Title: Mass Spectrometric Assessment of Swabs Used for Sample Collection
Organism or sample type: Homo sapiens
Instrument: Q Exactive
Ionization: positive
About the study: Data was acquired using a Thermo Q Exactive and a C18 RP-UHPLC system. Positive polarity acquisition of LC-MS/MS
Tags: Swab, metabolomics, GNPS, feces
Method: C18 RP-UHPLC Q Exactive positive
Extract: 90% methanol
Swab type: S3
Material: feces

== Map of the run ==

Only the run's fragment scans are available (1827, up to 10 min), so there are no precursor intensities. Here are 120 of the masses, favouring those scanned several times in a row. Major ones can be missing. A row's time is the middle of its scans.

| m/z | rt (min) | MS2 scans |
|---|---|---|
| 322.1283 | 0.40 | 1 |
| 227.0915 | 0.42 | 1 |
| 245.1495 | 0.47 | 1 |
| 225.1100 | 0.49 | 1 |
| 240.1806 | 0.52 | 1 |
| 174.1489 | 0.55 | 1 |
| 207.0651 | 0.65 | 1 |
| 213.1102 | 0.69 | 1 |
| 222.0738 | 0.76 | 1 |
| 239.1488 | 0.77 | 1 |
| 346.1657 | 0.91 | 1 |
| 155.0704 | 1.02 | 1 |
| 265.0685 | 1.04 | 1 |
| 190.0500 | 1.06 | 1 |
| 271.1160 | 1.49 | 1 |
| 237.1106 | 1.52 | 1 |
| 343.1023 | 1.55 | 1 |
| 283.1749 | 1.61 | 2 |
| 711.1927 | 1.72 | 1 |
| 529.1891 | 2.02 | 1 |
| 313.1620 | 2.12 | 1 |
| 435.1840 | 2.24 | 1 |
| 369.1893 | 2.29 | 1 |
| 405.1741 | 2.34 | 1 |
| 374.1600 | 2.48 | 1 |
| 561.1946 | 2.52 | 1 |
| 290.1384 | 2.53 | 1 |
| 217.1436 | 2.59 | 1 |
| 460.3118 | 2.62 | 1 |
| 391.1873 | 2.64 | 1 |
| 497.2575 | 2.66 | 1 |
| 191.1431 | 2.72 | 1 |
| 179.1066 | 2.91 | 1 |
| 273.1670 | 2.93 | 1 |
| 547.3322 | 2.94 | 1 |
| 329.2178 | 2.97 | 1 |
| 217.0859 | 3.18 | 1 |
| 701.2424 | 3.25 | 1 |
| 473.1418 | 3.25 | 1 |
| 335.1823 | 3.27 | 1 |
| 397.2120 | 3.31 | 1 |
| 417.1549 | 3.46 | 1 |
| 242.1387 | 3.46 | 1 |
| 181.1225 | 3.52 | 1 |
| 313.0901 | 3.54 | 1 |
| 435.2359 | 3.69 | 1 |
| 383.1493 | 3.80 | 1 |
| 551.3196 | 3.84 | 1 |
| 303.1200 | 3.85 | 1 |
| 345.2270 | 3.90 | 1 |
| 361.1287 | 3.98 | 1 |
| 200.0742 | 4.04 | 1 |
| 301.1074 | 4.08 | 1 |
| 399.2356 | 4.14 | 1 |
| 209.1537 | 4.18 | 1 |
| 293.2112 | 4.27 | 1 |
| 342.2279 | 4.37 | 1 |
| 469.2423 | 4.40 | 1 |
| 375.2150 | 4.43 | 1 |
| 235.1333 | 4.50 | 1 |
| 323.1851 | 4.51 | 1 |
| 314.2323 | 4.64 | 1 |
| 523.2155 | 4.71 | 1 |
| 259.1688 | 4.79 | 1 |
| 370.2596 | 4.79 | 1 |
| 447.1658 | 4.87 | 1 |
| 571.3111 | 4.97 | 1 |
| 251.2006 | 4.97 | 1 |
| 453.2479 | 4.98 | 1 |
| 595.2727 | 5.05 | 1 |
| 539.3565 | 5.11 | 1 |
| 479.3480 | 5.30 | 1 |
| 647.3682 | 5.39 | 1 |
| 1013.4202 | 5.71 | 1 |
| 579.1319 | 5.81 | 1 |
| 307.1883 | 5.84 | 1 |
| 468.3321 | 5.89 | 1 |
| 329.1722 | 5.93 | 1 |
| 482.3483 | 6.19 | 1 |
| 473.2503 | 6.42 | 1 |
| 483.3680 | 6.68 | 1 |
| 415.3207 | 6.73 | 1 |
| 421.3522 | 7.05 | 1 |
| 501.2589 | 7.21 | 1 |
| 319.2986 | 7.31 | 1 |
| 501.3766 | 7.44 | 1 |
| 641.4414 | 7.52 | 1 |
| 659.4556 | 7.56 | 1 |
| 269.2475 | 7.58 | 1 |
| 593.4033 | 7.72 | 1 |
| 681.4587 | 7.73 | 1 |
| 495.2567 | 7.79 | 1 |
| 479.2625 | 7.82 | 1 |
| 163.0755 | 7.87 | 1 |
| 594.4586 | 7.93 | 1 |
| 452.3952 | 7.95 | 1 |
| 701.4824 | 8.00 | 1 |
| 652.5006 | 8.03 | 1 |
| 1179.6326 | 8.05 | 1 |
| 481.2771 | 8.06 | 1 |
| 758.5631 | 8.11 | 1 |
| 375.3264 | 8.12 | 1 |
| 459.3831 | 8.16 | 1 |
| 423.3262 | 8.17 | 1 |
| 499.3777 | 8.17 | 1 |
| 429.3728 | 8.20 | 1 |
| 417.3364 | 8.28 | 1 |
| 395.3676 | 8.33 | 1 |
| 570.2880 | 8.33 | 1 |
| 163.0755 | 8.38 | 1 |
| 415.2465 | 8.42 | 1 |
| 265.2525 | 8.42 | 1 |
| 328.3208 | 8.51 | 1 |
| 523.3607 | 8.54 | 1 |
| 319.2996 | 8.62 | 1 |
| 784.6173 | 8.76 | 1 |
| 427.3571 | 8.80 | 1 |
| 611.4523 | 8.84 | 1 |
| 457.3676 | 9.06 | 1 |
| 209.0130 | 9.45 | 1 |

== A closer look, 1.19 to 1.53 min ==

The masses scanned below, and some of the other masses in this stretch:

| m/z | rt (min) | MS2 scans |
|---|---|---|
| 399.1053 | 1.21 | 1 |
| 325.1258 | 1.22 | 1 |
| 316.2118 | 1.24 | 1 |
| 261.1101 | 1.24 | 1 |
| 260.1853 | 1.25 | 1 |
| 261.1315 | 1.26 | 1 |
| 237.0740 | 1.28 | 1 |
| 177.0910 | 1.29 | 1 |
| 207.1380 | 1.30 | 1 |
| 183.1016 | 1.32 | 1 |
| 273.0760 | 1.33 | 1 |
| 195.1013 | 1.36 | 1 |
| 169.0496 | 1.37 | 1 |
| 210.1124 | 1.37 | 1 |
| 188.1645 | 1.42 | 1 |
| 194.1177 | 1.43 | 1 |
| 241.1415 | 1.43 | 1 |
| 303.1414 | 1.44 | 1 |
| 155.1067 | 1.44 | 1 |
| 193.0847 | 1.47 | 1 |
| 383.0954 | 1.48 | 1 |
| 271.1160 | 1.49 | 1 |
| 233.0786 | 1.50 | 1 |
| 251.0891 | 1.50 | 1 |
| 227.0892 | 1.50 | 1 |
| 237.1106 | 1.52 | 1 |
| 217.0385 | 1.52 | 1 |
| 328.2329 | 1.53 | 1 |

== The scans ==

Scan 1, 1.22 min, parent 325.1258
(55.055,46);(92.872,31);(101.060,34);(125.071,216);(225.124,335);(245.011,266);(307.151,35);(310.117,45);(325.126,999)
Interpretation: Fragments with one fitting formula: 125.071 C6H9N2O+, 101.060 C5H9O2+, 55.055 C4H7+. Formula: undetermined. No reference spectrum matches.

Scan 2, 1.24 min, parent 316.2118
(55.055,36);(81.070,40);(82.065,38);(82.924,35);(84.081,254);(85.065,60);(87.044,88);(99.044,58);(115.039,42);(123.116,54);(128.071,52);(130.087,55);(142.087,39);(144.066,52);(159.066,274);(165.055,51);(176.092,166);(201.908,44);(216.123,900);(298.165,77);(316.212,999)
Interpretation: [M+H]+ of C16H29NO5; best candidate, uncertain: COC(=O)CCC(=O)OCCN1C(C)(C)CC(O)CC1(C)C.
Ranked candidates for C16H29NO5 [M+H]+:
COC(=O)CCC(=O)OCCN1C(C)(C)CC(O)CC1(C)C 0.63
C=C(CC(=O)OC)OOCCN1C(C)(C)CC(O)CC1(C)C 0.06
COC(=O)CCC(=O)OCCN1C(C)(C)CCC(O)C1(C)C 0.03
none of these 0.28
Annotated peaks:
316.212 C16H30NO5+ (precursor)
216.123 C10H18NO4+ (loss of C6H12O)
176.092 C7H14NO4+ (loss of C9H16O)
165.055 C9H9O3+
159.066 C7H11O4+ (loss of C9H19NO)
144.066 C6H10NO3+ (loss of C10H20O2)
142.087 C7H12NO2+ (loss of C9H18O3)
130.087 C6H12NO2+ (loss of C10H18O3)
128.071 C6H10NO2+ (loss of C10H20O3)
123.116 C9H15+ (loss of C7H15NO5)
115.039 C5H7O3+
99.044 C5H7O2+
87.044 C4H7O2+
85.065 C5H9O+
84.081 C5H10N+
82.065 C5H8N+
81.070 C6H9+

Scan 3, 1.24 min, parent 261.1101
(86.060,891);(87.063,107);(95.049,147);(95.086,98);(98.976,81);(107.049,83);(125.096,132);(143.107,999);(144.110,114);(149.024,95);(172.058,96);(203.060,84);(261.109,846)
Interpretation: Fragments with one fitting formula: 143.107 C8H15O2+, 107.049 C7H7O+, 95.086 C7H11+, 95.049 C6H7O+, 86.060 C4H8NO+. Formula: undetermined. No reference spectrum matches.

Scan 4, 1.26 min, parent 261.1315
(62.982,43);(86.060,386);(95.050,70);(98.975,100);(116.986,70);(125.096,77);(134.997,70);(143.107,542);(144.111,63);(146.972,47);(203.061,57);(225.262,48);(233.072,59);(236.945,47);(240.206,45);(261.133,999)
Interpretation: Fragments with one fitting formula: 143.107 C8H15O2+, 95.050 C6H7O+, 86.060 C4H8NO+. Formula: undetermined. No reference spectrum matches.

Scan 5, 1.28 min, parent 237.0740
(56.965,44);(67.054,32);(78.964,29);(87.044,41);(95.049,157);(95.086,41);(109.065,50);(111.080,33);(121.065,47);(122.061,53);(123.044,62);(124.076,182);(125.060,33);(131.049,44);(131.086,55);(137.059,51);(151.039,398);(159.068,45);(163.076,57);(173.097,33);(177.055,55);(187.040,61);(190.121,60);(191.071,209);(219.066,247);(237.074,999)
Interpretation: Best ion formula, uncertain: C10H14NaO5+. This ion alone may not settle the call.
Annotated peaks:
237.074 C10H14NaO5+ (precursor)
177.055 C10H9O3+
163.076 C10H11O2+
151.039 C8H7O3+
137.059 C8H9O2+ (loss of C2H5NaO3)
131.049 C9H7O+
125.060 C7H9O2+ (loss of C3H5NaO3)
123.044 C7H7O2+ (loss of C3H7NaO3)
121.065 C8H9O+ (loss of C2H5NaO4)
111.080 C7H11O+ (loss of C3H3NaO4)
109.065 C7H9O+ (loss of C3H5NaO4)
95.086 C7H11+ (loss of C3H3NaO5)
95.049 C6H7O+ (loss of C4H7NaO4)
87.044 C4H7O2+ (loss of C6H7NaO3)
67.054 C5H7+ (loss of C5H7NaO5)

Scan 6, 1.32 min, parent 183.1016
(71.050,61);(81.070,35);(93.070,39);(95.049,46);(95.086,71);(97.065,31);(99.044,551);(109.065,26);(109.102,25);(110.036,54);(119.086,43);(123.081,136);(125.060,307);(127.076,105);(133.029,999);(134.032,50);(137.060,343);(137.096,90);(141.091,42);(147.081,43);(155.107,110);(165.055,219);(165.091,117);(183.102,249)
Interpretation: Ion C10H15O3+, likely [M+H]+ of C10H14O3; structure open.
Annotated peaks:
183.102 C10H15O3+ (precursor)
165.091 C10H13O2+ (loss of H2O)
155.107 C9H15O2+ (loss of CO)
147.081 C10H11O+ (loss of 2 H2O)
141.091 C8H13O2+ (loss of C2H2O)
137.096 C9H13O+ (loss of CH2O2)
137.060 C8H9O2+ (loss of C2H6O)
127.076 C7H11O2+ (loss of C3H4O)
125.060 C7H9O2+ (loss of C3H6O)
123.081 C8H11O+ (loss of C2H4O2)
119.086 C9H11+ (loss of CH2O2 + H2O)
99.044 C5H7O2+ (loss of C5H8O)
95.086 C7H11+ (loss of C3H4O3)
95.049 C6H7O+ (loss of C4H8O2)
71.050 C4H7O+ (loss of C6H8O2)

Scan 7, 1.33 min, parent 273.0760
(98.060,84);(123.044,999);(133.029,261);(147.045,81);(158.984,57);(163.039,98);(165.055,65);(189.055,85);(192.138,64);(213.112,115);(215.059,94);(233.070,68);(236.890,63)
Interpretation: Ion C15H13O5+, likely [M+H]+ of C15H12O5; structure open.
Annotated peaks:
189.055 C11H9O3+ (loss of C4H4O2)
165.055 C9H9O3+ (loss of C6H4O2)
163.039 C9H7O3+ (loss of C6H6O2)
147.045 C9H7O2+ (loss of C6H6O3)
133.029 C8H5O2+ (loss of C7H8O3)
123.044 C7H7O2+ (loss of C8H6O3)

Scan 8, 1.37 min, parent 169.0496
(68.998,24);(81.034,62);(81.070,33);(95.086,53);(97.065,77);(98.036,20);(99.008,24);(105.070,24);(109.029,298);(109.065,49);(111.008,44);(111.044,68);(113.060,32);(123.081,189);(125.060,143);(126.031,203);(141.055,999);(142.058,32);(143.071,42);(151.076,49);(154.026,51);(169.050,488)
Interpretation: Ion C8H9O4+, likely [M+H]+ of C8H8O4; structure open.
Ranked candidates for C8H8O4 [M+H]+:
2,6-Dimethoxyquinone, COC1=CC(=O)C=C(OC)C1=O 0.18
2,5-Dimethoxy-1,4-benzoquinone, COC1=CC(=O)C(OC)=CC1=O 0.14
4,5-dimethoxycyclohexa-3,5-diene-1,2-dione, COC1=CC(=O)C(=O)C=C1OC 0.05
3,5-dimethoxycyclohexa-3,5-diene-1,2-dione, COC1=CC(=O)C(=O)C(OC)=C1 0.04
none of these 0.59
Annotated peaks:
169.050 C8H9O4+ (precursor)
141.055 C7H9O3+ (loss of CO)
126.031 C6H6O3+•
125.060 C7H9O2+ (loss of CO2)
111.044 C6H7O2+ (loss of C2H2O2)
111.008 C5H3O3+ (loss of C3H6O)
109.029 C6H5O2+ (loss of C2H4O2)
97.065 C6H9O+ (loss of C2O3)
81.034 C5H5O+ (loss of C3H4O3)

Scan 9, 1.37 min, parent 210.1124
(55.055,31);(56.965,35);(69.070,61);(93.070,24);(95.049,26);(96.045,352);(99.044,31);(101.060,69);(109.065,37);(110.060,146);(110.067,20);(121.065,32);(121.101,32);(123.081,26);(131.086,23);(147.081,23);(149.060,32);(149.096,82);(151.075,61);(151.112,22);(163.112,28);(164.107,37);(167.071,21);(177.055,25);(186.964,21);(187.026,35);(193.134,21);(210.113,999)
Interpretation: Composition C11H16NO3+; not identified further.
Annotated peaks:
210.113 C11H16NO3+ (precursor)
167.071 C9H11O3+ (loss of C2H5N)
164.107 C10H14NO+ (loss of CH2O2)
151.112 C10H15O+ (loss of CHNO2)
151.075 C9H11O2+ (loss of C2H5NO)
149.096 C10H13O+ (loss of CH3NO2)
149.060 C9H9O2+ (loss of C2H7NO)
147.081 C10H11O+ (loss of CH5NO2)
131.086 C10H11+ (loss of CH5NO3)
123.081 C8H11O+ (loss of C3H5NO2)
121.065 C8H9O+ (loss of C3H7NO2)
110.060 C6H8NO+ (loss of C5H8O2)
109.065 C7H9O+ (loss of C4H7NO2)
101.060 C5H9O2+ (loss of C6H7NO)
99.044 C5H7O2+ (loss of C6H9NO)
96.045 C5H6NO+ (loss of C6H10O2)
95.049 C6H7O+ (loss of C5H9NO2)
93.070 C7H9+ (loss of C4H7NO3)
69.070 C5H9+ (loss of C6H7NO3)
55.055 C4H7+ (loss of C7H9NO3)

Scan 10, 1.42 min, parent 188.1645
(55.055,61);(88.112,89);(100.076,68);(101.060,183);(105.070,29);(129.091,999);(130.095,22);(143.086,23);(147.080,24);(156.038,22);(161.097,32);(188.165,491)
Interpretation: Composition C10H22NO2+; not identified further.
Annotated peaks:
188.165 C10H22NO2+ (precursor)
129.091 C7H13O2+ (loss of C3H9N)
101.060 C5H9O2+ (loss of C5H13N)
100.076 C5H10NO+ (loss of C5H12O)
88.112 C5H14N+ (loss of C5H8O2)
55.055 C4H7+ (loss of C6H15NO2)

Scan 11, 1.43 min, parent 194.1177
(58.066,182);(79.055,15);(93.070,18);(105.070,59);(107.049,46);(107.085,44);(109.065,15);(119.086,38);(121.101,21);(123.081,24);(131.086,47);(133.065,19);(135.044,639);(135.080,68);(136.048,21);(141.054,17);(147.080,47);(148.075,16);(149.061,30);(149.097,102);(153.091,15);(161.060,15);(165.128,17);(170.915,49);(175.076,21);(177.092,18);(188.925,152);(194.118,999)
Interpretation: Composition C11H16NO2+; not identified further.
Annotated peaks:
194.118 C11H16NO2+ (precursor)
149.097 C10H13O+ (loss of CH3NO)
147.080 C10H11O+ (loss of CH5NO)
135.080 C9H11O+ (loss of C2H5NO)
135.044 C8H7O2+ (loss of C3H9N)
131.086 C10H11+ (loss of CH5NO2)
119.086 C9H11+ (loss of C2H5NO2)
107.085 C8H11+ (loss of C3H5NO2)
107.049 C7H7O+ (loss of C4H9NO)
105.070 C8H9+ (loss of C3H7NO2)

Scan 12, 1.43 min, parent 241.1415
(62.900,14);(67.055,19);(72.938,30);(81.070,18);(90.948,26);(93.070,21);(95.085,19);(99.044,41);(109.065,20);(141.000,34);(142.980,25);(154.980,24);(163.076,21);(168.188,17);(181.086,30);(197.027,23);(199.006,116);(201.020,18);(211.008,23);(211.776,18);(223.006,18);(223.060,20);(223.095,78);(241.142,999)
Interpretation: Fragments with one fitting formula: 95.085 C7H11+. Formula: undetermined. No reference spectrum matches.

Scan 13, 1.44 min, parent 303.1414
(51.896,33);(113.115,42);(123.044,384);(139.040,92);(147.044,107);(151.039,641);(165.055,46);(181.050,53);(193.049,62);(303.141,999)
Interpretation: Candidate ion formulas, none certain: C12H24NaO7+, score 0.53. Top candidate: [M+Na]+ of C12H24O7. Under C12H24NaO7+: fragment formulas: 165.055 C9H9O3+, 151.039 C8H7O3+, 147.044 C9H7O2+, 139.040 C7H7O3+, 123.044 C7H7O2+. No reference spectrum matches.

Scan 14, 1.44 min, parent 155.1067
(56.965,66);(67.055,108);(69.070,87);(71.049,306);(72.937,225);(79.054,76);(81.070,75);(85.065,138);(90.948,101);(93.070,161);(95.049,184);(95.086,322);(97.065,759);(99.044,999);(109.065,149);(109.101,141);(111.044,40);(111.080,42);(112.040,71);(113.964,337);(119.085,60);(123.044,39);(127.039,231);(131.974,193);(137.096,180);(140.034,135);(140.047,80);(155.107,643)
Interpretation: Ion C9H15O2+, likely [M+H]+ of C9H14O2; structure open.
Annotated peaks:
155.107 C9H15O2+ (precursor)
137.096 C9H13O+ (loss of H2O)
119.085 C9H11+ (loss of 2 H2O)
111.080 C7H11O+ (loss of C2H4O)
111.044 C6H7O2+ (loss of C3H8)
109.101 C8H13+ (loss of CH2O2)
109.065 C7H9O+ (loss of C2H6O)
99.044 C5H7O2+ (loss of C4H8)
97.065 C6H9O+ (loss of C3H6O)
95.086 C7H11+ (loss of C2H4O2)
95.049 C6H7O+ (loss of C3H8O)
93.070 C7H9+ (loss of C2H6O2)
85.065 C5H9O+ (loss of C4H6O)
81.070 C6H9+ (loss of C3H6O2)
79.054 C6H7+ (loss of C3H8O2)
71.049 C4H7O+ (loss of C5H8O)
69.070 C5H9+ (loss of C4H6O2)
67.055 C5H7+ (loss of C4H8O2)

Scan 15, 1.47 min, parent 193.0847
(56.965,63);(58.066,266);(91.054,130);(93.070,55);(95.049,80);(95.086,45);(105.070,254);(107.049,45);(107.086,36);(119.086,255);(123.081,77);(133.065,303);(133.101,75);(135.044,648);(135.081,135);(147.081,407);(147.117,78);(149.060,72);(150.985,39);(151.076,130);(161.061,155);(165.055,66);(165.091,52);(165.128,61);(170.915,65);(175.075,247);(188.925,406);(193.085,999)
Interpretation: Precursor loses H2O to 175.075, C2H4 to 165.055, CH2O2 to 147.081, C2H4O2 to 133.065. Fragments with one fitting formula: 151.076 C9H11O2+, 135.081 C9H11O+, 123.081 C8H11O+, 119.086 C9H11+, 107.086 C8H11+, 107.049 C7H7O+, 105.070 C8H9+, 95.086 C7H11+, 95.049 C6H7O+, 93.070 C7H9+, 91.054 C7H7+, 58.066 C3H8N+. Commonly read as 91.054 (benzyl or tropylium), though other structures fit. Formula: undetermined. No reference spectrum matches.

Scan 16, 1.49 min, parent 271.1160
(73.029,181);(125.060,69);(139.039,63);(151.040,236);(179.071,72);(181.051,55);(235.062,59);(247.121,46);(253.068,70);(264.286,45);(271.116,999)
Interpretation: Fragments with one fitting formula: 139.039 C7H7O3+, 125.060 C7H9O2+, 73.029 C3H5O2+. Formula: undetermined. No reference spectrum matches.

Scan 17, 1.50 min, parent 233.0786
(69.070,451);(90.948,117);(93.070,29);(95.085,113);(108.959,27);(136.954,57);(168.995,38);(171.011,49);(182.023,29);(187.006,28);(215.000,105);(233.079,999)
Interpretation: Ion C11H14NaO4+, likely [M+Na]+ of C11H14O4; structure open. This ion alone may not settle the call.
Annotated peaks:
233.079 C11H14NaO4+ (precursor)
95.085 C7H11+ (loss of C4H3NaO4)
93.070 C7H9+ (loss of C4H5NaO4)
69.070 C5H9+ (loss of C6H5NaO4)

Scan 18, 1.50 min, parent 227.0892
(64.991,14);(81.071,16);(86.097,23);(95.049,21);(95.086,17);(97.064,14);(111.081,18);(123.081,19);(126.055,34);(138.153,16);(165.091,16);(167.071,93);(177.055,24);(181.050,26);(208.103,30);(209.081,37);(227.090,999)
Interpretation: Fragments with one fitting formula: 111.081 C7H11O+, 95.086 C7H11+, 81.071 C6H9+. Formula: undetermined. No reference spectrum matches.

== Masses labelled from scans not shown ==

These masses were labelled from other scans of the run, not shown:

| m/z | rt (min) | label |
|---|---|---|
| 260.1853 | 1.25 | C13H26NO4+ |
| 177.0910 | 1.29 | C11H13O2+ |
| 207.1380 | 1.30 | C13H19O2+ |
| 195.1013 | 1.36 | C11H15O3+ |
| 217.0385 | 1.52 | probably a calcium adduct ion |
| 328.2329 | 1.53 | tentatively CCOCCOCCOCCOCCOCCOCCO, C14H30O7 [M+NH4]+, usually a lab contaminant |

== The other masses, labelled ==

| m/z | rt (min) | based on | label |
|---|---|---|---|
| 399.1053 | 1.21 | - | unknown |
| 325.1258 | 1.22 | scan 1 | unknown |
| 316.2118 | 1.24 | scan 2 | tentatively COC(=O)CCC(=O)OCCN1C(C)(C)CC(O)CC1(C)C, C16H29NO5 [M+H]+, usually a lab contaminant |
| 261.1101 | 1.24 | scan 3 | unknown |
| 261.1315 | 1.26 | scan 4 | unknown |
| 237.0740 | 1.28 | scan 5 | tentatively C10H14NaO5+ |
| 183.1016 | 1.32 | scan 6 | probably C10H14O3 [M+H]+ |
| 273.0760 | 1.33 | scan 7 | probably C15H12O5 [M+H]+ |
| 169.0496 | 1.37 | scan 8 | probably C8H8O4 [M+H]+ |
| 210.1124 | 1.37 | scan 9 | C11H16NO3+ |
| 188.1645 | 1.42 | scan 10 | C10H22NO2+ |
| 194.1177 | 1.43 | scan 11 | C11H16NO2+ |
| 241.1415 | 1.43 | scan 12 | unknown |
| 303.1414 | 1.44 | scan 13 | unknown |
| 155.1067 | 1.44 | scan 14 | probably C9H14O2 [M+H]+ |
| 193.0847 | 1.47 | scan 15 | unknown |
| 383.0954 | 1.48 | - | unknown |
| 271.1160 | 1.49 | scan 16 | unknown |
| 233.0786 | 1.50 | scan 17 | probably C11H14O4 [M+Na]+ |
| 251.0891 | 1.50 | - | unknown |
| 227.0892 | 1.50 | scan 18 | unknown |
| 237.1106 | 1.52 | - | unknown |